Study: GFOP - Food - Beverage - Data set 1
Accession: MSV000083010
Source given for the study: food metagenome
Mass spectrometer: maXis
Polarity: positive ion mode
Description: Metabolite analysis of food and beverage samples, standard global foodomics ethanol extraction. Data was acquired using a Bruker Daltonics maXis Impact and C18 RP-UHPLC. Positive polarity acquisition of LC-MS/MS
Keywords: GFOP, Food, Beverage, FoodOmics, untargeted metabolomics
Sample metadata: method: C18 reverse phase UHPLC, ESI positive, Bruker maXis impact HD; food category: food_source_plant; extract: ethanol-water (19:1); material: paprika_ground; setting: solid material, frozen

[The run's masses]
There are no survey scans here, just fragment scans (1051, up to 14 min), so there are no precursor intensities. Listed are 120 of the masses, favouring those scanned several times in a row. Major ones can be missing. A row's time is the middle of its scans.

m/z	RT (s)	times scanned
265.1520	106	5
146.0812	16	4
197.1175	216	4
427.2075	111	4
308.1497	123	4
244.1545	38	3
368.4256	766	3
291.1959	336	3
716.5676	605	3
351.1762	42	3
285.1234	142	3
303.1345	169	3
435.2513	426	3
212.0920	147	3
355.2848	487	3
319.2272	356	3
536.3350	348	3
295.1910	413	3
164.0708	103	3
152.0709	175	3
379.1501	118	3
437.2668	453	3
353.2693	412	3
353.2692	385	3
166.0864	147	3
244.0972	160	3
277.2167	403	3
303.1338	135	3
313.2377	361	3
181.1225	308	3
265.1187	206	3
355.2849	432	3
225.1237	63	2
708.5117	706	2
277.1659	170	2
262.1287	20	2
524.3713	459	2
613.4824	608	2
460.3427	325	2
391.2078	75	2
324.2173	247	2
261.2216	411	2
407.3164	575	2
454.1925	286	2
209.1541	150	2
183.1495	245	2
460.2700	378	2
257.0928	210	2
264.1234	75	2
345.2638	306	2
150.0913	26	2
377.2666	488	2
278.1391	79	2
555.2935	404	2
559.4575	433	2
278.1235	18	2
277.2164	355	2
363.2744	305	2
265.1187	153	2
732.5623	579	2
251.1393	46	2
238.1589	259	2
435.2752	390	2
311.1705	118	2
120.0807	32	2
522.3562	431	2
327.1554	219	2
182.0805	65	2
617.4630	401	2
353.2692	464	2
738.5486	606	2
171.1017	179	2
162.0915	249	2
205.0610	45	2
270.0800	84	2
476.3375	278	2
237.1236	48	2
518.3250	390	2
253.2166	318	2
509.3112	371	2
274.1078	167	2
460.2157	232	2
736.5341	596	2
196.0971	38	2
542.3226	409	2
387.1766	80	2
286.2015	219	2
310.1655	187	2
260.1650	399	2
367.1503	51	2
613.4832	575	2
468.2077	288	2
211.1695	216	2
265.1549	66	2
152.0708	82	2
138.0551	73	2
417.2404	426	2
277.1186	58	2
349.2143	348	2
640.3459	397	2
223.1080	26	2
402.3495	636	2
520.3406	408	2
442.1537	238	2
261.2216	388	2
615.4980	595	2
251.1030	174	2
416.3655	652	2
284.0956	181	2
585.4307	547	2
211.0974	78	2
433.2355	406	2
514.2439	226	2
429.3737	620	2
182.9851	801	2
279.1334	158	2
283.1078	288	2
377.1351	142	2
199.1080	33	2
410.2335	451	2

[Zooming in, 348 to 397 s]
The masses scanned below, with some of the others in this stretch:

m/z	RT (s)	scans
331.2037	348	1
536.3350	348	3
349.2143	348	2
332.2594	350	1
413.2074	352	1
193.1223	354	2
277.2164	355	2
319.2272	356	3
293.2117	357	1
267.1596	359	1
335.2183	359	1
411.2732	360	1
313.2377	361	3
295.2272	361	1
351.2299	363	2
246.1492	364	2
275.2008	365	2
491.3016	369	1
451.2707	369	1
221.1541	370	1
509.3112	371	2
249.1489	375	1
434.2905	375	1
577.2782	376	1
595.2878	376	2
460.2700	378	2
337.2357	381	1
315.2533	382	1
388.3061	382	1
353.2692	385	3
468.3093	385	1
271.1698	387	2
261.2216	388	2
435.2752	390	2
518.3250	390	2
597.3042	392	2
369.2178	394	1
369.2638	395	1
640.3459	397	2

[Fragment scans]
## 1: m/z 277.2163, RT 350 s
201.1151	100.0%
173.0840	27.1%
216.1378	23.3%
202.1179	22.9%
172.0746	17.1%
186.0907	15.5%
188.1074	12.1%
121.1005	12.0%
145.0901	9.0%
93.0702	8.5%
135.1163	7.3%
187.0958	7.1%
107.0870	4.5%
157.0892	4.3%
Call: Tentative composition C18H29O2+. Some main peaks are unassigned, so the spectrum may be mixed.

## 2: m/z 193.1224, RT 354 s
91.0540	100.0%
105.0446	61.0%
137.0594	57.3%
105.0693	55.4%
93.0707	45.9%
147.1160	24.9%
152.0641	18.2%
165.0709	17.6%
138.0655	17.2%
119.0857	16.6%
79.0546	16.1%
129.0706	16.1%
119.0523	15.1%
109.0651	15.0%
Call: Tentatively Senkyunolide A, CCCCC1OC(=O)C2=C1CCC=C2 (C12H16O2, [M+H]+). Estimated probability 0.55.
Peaks:
79.0546 = C6H7+
91.0540 = C7H7+
93.0707 = C7H9+
105.0693 = C8H9+
109.0651 = C7H9O+
119.0857 = C9H11+
129.0706 = C10H9+
137.0594 = C8H9O2+
147.1160 = C11H15+
Ranked candidates for C12H16O2 [M+H]+:
Senkyunolide A, CCCCC1OC(=O)C2=C1CCC=C2, p=0.55
3-butan-2-yl-4,5-dihydro-3H-2-benzofuran-1-one, CCC(C)C1OC(=O)C2=C1CCC=C2, p=0.05
other, p=0.40

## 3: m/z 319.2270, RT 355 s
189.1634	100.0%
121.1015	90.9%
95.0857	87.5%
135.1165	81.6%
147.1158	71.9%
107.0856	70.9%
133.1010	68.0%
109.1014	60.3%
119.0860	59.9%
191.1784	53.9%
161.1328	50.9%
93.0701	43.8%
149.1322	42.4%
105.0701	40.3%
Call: Composition C20H31O3+; not identified further. Estimated probability 1.00.
Peaks:
93.0701 = C7H9+
95.0857 = C7H11+
105.0701 = C8H9+
107.0856 = C8H11+
109.1014 = C8H13+
119.0860 = C9H11+
121.1015 = C9H13+
133.1010 = C10H13+
135.1165 = C10H15+
149.1322 = C11H17+
161.1328 = C12H17+
189.1634 = C14H21+

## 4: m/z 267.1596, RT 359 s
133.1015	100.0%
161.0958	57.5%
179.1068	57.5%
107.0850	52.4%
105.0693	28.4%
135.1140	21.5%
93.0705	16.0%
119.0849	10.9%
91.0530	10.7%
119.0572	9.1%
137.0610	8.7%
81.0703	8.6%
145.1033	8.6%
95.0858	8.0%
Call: Ion C15H23O4+, likely [M+H]+ of C15H22O4; structure open. Estimated probability 0.82.
Peaks:
81.0703 = C6H9+
93.0705 = C7H9+
95.0858 = C7H11+
105.0693 = C8H9+
107.0850 = C8H11+
119.0849 = C9H11+
133.1015 = C10H13+
161.0958 = C11H13O+
179.1068 = C11H15O2+
Ranked candidates for C15H22O4 [M+H]+:
CC(C)C(=O)OCC1OC(=O)C2C3CCCC3C12C, p=0.06
CCCC(=O)OC1CC(C)(C)C2=CC(=O)OC2(C)C1 (in silico), p=0.04
other, p=0.90

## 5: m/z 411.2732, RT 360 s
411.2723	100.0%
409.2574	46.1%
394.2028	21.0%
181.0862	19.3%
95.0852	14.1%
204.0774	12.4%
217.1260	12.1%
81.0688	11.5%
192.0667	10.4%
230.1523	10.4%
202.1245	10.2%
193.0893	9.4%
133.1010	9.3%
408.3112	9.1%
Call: Low-mass fragments fit 133.1010 C10H13+, 95.0852 C7H11+.

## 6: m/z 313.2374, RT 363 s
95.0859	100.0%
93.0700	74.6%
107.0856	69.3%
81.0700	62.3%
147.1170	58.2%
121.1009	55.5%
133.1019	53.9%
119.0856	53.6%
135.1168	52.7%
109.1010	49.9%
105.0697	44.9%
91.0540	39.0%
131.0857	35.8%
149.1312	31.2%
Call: Composition C18H33O4+; not identified further. Estimated probability 1.00.
Peaks:
81.0700 = C6H9+
91.0540 = C7H7+
93.0700 = C7H9+
95.0859 = C7H11+
105.0697 = C8H9+
107.0856 = C8H11+
109.1010 = C8H13+
119.0856 = C9H11+
121.1009 = C9H13+
131.0857 = C10H11+
133.1019 = C10H13+
135.1168 = C10H15+
147.1170 = C11H15+

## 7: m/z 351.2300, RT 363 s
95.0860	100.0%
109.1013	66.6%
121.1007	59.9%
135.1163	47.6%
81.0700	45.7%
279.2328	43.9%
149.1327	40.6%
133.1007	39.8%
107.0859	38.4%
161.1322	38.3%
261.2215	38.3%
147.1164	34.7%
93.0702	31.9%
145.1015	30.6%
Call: Low-mass fragments fit 161.1322 C12H17+, 149.1327 C11H17+, 147.1164 C11H15+, 145.1015 C11H13+, 135.1163 C10H15+, 133.1007 C10H13+, 121.1007 C9H13+, 109.1013 C8H13+, 107.0859 C8H11+, 95.0860 C7H11+, 93.0702 C7H9+, 81.0700 C6H9+.

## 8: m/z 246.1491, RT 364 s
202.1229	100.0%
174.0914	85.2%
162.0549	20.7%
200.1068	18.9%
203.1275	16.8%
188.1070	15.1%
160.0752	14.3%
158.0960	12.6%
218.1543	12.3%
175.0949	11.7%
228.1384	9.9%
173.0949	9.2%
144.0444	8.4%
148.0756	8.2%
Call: Composition C15H20NO2+; not identified further. Estimated probability 0.99.
Peaks:
144.0444 = C9H6NO+
148.0756 = C9H10NO+
158.0960 = C11H12N+
160.0752 = C10H10NO+
162.0549 = C9H8NO2+
174.0914 = C11H12NO+
188.1070 = C12H14NO+
200.1068 = C13H14NO+
202.1229 = C13H16NO+
218.1543 = C14H20NO+
228.1384 = C15H18NO+

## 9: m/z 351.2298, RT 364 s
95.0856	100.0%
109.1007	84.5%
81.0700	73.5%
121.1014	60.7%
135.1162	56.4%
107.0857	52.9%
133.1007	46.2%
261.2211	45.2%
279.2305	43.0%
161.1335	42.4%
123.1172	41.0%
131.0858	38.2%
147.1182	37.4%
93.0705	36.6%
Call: Low-mass fragments fit 133.1007 C10H13+, 131.0858 C10H11+, 123.1172 C9H15+, 121.1014 C9H13+, 109.1007 C8H13+, 107.0857 C8H11+, 95.0856 C7H11+, 81.0700 C6H9+.

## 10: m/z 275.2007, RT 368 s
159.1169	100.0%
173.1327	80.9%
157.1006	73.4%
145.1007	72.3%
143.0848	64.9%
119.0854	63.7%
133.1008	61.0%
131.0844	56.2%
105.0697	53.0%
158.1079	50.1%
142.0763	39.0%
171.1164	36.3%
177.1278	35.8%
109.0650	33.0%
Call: Composition C18H27O2+; not identified further. Estimated probability 1.00.
Peaks:
105.0697 = C8H9+
109.0650 = C7H9O+
119.0854 = C9H11+
133.1008 = C10H13+
143.0848 = C11H11+
145.1007 = C11H13+
157.1006 = C12H13+
159.1169 = C12H15+
171.1164 = C13H15+
173.1327 = C13H17+
177.1278 = C12H17O+
Ranked candidates for C18H26O2 [M+H]+:
CC(=O)C=CC=C(C)C=CC12OC1(C)CCCC2(C)C, p=0.07
CC(=O)C=CC=C(C)C=CC1=C(C)C(O)CCC1(C)C, p=0.04
other, p=0.89

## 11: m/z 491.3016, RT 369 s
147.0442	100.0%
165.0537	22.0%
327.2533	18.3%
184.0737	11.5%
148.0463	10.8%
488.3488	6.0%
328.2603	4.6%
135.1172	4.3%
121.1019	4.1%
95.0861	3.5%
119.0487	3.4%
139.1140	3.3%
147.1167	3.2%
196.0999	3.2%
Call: Ion C28H43O7+, likely [M+H]+ of C28H42O7; structure open. Estimated probability 0.82.
Peaks:
121.1019 = C9H13+
135.1172 = C10H15+
147.0442 = C9H7O2+
165.0537 = C9H9O3+
327.2533 = C19H35O4+

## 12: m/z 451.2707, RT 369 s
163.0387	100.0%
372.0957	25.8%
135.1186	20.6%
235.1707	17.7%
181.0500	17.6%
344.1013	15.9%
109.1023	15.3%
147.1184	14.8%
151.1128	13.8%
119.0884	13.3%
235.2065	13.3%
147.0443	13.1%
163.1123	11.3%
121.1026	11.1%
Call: Tentative composition C25H39O7+. This scan alone may not settle the call. Estimated probability 0.72.
Peaks:
147.0443 = C9H7O2+
151.1128 = C10H15O+
163.0387 = C9H7O3+
163.1123 = C11H15O+
181.0500 = C9H9O4+
235.2065 = C16H27O+

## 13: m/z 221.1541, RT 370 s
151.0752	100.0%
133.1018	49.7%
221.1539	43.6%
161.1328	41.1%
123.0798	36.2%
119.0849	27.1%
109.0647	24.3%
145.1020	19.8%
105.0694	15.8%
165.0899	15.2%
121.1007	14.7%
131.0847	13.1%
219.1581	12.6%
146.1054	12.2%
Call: Composition C14H21O2+; not identified further. Estimated probability 1.00.
Peaks:
105.0694 = C8H9+
109.0647 = C7H9O+
119.0849 = C9H11+
121.1007 = C9H13+
123.0798 = C8H11O+
131.0847 = C10H11+
133.1018 = C10H13+
145.1020 = C11H13+
151.0752 = C9H11O2+
161.1328 = C12H17+
221.1539 = precursor

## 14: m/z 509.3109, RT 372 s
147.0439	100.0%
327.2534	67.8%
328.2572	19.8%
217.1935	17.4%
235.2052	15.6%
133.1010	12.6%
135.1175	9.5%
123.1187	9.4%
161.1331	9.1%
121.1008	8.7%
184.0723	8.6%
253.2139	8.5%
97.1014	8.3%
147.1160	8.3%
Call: Ion C28H45O8+, likely [M+H]+ of C28H44O8; structure open. Estimated probability 0.96.
Peaks:
97.1014 = C7H13+
121.1008 = C9H13+
133.1010 = C10H13+
135.1175 = C10H15+
147.0439 = C9H7O2+
147.1160 = C11H15+
161.1331 = C12H17+
235.2052 = C16H27O+
327.2534 = C19H35O4+

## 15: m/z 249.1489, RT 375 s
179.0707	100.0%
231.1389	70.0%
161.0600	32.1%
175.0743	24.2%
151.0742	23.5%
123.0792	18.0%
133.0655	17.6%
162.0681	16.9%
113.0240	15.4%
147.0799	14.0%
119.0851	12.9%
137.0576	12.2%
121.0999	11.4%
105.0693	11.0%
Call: Ion C15H21O3+, likely [M+H]+ of C15H20O3; structure open. Estimated probability 0.73.
Peaks:
105.0693 = C8H9+
113.0240 = C5H5O3+
119.0851 = C9H11+
133.0655 = C9H9O+
147.0799 = C10H11O+
161.0600 = C10H9O2+
162.0681 = C10H10O2+•
179.0707 = C10H11O3+
231.1389 = C15H19O2+

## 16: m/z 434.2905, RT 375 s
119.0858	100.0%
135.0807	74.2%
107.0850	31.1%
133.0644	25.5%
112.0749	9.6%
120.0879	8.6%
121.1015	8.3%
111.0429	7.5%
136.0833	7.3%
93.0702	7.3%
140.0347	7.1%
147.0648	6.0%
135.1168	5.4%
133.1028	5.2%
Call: Formula only (level 4): ion C25H40NO5+; adduct uncertain.
Peaks:
93.0702 = C7H9+
107.0850 = C8H11+
112.0749 = C6H10NO+
119.0858 = C9H11+
121.1015 = C9H13+
133.0644 = C9H9O+
135.0807 = C9H11O+
135.1168 = C10H15+
140.0347 = C6H6NO3+
147.0648 = C6H11O4+

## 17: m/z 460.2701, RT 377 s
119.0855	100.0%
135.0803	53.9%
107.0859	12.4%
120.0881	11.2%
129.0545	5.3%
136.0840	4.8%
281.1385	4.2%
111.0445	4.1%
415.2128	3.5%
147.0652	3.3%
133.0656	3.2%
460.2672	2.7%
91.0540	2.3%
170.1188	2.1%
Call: Low-mass fragments fit 135.0803 C9H11O+, 129.0545 C6H9O3+, 119.0855 C9H11+, 107.0859 C8H11+. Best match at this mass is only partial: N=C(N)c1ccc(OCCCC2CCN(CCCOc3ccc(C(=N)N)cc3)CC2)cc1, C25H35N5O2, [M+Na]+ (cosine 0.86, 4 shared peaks).

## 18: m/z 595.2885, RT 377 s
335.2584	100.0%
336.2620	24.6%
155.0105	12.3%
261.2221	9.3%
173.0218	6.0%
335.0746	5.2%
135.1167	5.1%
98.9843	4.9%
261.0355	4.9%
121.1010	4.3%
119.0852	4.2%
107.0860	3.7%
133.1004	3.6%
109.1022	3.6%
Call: Likely the lipid LPI 18:3 (C27H47O12P, [M+H]+). Estimated probability 0.78.
Peaks:
98.9843 = H4O4P+
119.0852 = C9H11+
121.1010 = C9H13+
135.1167 = C10H15+
155.0105 = C3H8O5P+
173.0218 = C3H10O6P+
261.2221 = C18H29O+
335.0746 = C9H20O11P+
335.2584 = C21H35O3+

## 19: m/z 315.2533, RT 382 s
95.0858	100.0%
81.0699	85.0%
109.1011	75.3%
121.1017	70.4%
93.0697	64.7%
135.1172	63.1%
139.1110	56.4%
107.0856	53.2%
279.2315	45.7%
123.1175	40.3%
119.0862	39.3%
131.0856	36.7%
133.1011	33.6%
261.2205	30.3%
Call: Ion C18H35O4+, likely [M+H]+ of C18H34O4; structure open. Estimated probability 0.84.
Peaks:
81.0699 = C6H9+
93.0697 = C7H9+
95.0858 = C7H11+
107.0856 = C8H11+
109.1011 = C8H13+
119.0862 = C9H11+
121.1017 = C9H13+
123.1175 = C9H15+
131.0856 = C10H11+
133.1011 = C10H13+
135.1172 = C10H15+
139.1110 = C9H15O+
261.2205 = C18H29O+
279.2315 = C18H31O2+
Ranked candidates for C18H34O4 [M+H]+:
18-hydroxy-(9,10)-epoxy-octadecanoate, O=C(O)CCCCCCCC1OC1CCCCCCCCO, p=0.11
other, p=0.89

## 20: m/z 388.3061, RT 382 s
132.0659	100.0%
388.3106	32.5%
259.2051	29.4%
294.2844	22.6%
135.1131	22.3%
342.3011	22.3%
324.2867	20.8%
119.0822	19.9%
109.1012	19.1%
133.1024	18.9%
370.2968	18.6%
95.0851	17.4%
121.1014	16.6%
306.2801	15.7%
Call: Tentative composition C21H42NO5+. Estimated probability 0.89.
Peaks:
95.0851 = C7H11+
109.1012 = C8H13+
121.1014 = C9H13+
132.0659 = C5H10NO3+
259.2051 = C18H27O+
306.2801 = C20H36NO+
342.3011 = C20H40NO3+

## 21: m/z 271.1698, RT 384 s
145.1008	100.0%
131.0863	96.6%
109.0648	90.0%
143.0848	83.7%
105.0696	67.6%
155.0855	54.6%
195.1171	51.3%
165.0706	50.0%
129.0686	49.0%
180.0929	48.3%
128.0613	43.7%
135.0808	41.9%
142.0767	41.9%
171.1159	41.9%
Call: Composition C18H23O2+; not identified further. Estimated probability 0.99.
Peaks:
105.0696 = C8H9+
109.0648 = C7H9O+
128.0613 = C10H8+•
131.0863 = C10H11+
135.0808 = C9H11O+
143.0848 = C11H11+
145.1008 = C11H13+
155.0855 = C12H11+
171.1159 = C13H15+
180.0929 = C14H12+•
195.1171 = C15H15+
Ranked candidates for C18H22O2 [M+H]+:
CC12CC=C3C4CCC(=O)C=C4CCC3C1CCC2=O, p=0.35
other, p=0.65

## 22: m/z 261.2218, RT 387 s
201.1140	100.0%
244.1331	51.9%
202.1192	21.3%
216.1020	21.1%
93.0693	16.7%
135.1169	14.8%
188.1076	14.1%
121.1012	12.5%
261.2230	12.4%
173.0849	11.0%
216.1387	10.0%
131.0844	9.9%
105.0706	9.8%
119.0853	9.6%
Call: Tentative composition C18H29O+. Some main peaks are unassigned, so the spectrum may be mixed.

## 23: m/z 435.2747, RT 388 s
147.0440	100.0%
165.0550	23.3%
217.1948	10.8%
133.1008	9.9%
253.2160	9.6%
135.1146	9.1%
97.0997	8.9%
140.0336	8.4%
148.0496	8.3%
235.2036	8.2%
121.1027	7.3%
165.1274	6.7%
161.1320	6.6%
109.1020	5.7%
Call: Ion C25H39O6+, likely [M+H]+ of C25H38O6; structure open. Estimated probability 0.97.
Peaks:
109.1020 = C8H13+
133.1008 = C10H13+
147.0440 = C9H7O2+
161.1320 = C12H17+
165.0550 = C9H9O3+
165.1274 = C11H17O+
217.1948 = C16H25+
253.2160 = C16H29O2+

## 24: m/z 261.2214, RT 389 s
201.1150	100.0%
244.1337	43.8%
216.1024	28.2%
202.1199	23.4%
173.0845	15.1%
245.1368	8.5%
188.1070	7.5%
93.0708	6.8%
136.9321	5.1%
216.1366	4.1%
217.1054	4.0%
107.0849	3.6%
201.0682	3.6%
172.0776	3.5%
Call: Tentative composition C18H29O+. Some main peaks are unassigned, so the spectrum may be mixed.

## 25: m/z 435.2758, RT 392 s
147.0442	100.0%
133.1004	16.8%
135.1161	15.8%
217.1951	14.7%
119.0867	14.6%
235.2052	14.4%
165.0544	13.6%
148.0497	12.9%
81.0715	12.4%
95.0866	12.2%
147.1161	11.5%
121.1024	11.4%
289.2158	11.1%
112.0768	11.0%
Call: Tentative composition C25H39O6+. Another ion of the same compound would help confirm this. Estimated probability 0.63.
Peaks:
133.1004 = C10H13+
135.1161 = C10H15+
147.0442 = C9H7O2+
147.1161 = C11H15+
165.0544 = C9H9O3+
217.1951 = C16H25+
235.2052 = C16H27O+
289.2158 = C19H29O2+

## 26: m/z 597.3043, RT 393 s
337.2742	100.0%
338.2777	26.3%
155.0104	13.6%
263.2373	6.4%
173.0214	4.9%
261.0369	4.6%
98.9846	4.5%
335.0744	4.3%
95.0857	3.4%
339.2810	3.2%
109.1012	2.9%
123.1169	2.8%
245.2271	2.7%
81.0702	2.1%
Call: A weak lead: LPI 18:2, C27H49O12P, [M+H]+. Estimated probability 0.67.
Peaks:
98.9846 = H4O4P+
155.0104 = C3H8O5P+
173.0214 = C3H10O6P+
261.0369 = C6H14O9P+
263.2373 = C18H31O+
335.0744 = C9H20O11P+
337.2742 = C21H37O3+

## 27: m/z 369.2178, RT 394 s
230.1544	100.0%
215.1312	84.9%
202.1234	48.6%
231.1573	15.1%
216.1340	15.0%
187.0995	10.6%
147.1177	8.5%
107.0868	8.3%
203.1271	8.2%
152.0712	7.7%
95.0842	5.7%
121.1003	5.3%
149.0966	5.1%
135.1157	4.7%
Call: Ion C22H29N2O3+, likely [M+H]+ of C22H28N2O3; structure open. Estimated probability 0.76.
Peaks:
121.1003 = C9H13+
147.1177 = C11H15+
149.0966 = C10H13O+
152.0712 = C8H10NO2+
187.0995 = C12H13NO+•
202.1234 = C13H16NO+
215.1312 = C14H17NO+•
230.1544 = C15H20NO+

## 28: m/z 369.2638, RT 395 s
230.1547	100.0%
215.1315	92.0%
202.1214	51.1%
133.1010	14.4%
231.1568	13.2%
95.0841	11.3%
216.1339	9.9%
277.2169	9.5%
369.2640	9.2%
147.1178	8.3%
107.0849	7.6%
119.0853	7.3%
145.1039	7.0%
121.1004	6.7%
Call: Tentative composition C21H37O5+. Some main peaks are unassigned, so the spectrum may be mixed.

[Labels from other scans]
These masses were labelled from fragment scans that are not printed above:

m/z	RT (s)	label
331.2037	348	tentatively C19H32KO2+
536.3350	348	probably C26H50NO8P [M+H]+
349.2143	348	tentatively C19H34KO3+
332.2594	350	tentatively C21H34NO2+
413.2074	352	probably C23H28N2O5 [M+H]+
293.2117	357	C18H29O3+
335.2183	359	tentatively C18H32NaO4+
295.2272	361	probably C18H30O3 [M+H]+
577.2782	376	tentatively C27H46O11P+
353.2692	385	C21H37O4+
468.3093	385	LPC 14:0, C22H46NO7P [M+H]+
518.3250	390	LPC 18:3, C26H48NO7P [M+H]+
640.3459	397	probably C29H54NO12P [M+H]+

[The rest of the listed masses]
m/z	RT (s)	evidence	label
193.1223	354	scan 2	tentatively Senkyunolide A, C12H16O2 [M+H]+
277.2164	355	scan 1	tentatively C18H29O2+ (the spectrum may be mixed)
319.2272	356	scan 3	C20H31O3+
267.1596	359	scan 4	probably C15H22O4 [M+H]+
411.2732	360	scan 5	unknown
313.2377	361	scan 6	C18H33O4+
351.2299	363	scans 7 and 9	unknown
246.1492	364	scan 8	C15H20NO2+
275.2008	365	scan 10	C18H27O2+
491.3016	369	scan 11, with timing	probably [M+H-H2O]+ of the molecule that gives 509.3112 (C28H44O8)
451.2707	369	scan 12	tentatively C25H39O7+
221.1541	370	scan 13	C14H21O2+
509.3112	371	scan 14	probably C28H44O8 [M+H]+
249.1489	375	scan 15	probably C15H20O3 [M+H]+
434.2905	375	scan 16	C25H40NO5+
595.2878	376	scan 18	likely LPI 18:3, C27H47O12P [M+H]+
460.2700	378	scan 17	unknown
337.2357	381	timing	probably [M+Na]+ of the molecule that gives 315.2533 (C18H34O4)
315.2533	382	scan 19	probably C18H34O4 [M+H]+
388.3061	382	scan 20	tentatively C21H42NO5+
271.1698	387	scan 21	C18H23O2+
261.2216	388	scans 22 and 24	tentatively C18H29O+ (the spectrum may be mixed)
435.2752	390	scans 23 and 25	probably C25H38O6 [M+H]+
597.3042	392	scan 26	tentatively LPI 18:2, C27H49O12P [M+H]+
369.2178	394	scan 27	probably C22H28N2O3 [M+H]+
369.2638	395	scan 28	tentatively C21H37O5+ (the spectrum may be mixed)

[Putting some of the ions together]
- At 371 s, 2 masses probably come from one molecule, C28H44O8: 509.3112 [M+H]+ and 491.3016 [M+H-H2O]+.
- At 382 s, 2 masses probably come from one molecule, C18H34O4: 315.2533 [M+H]+ and 337.2357 [M+Na]+.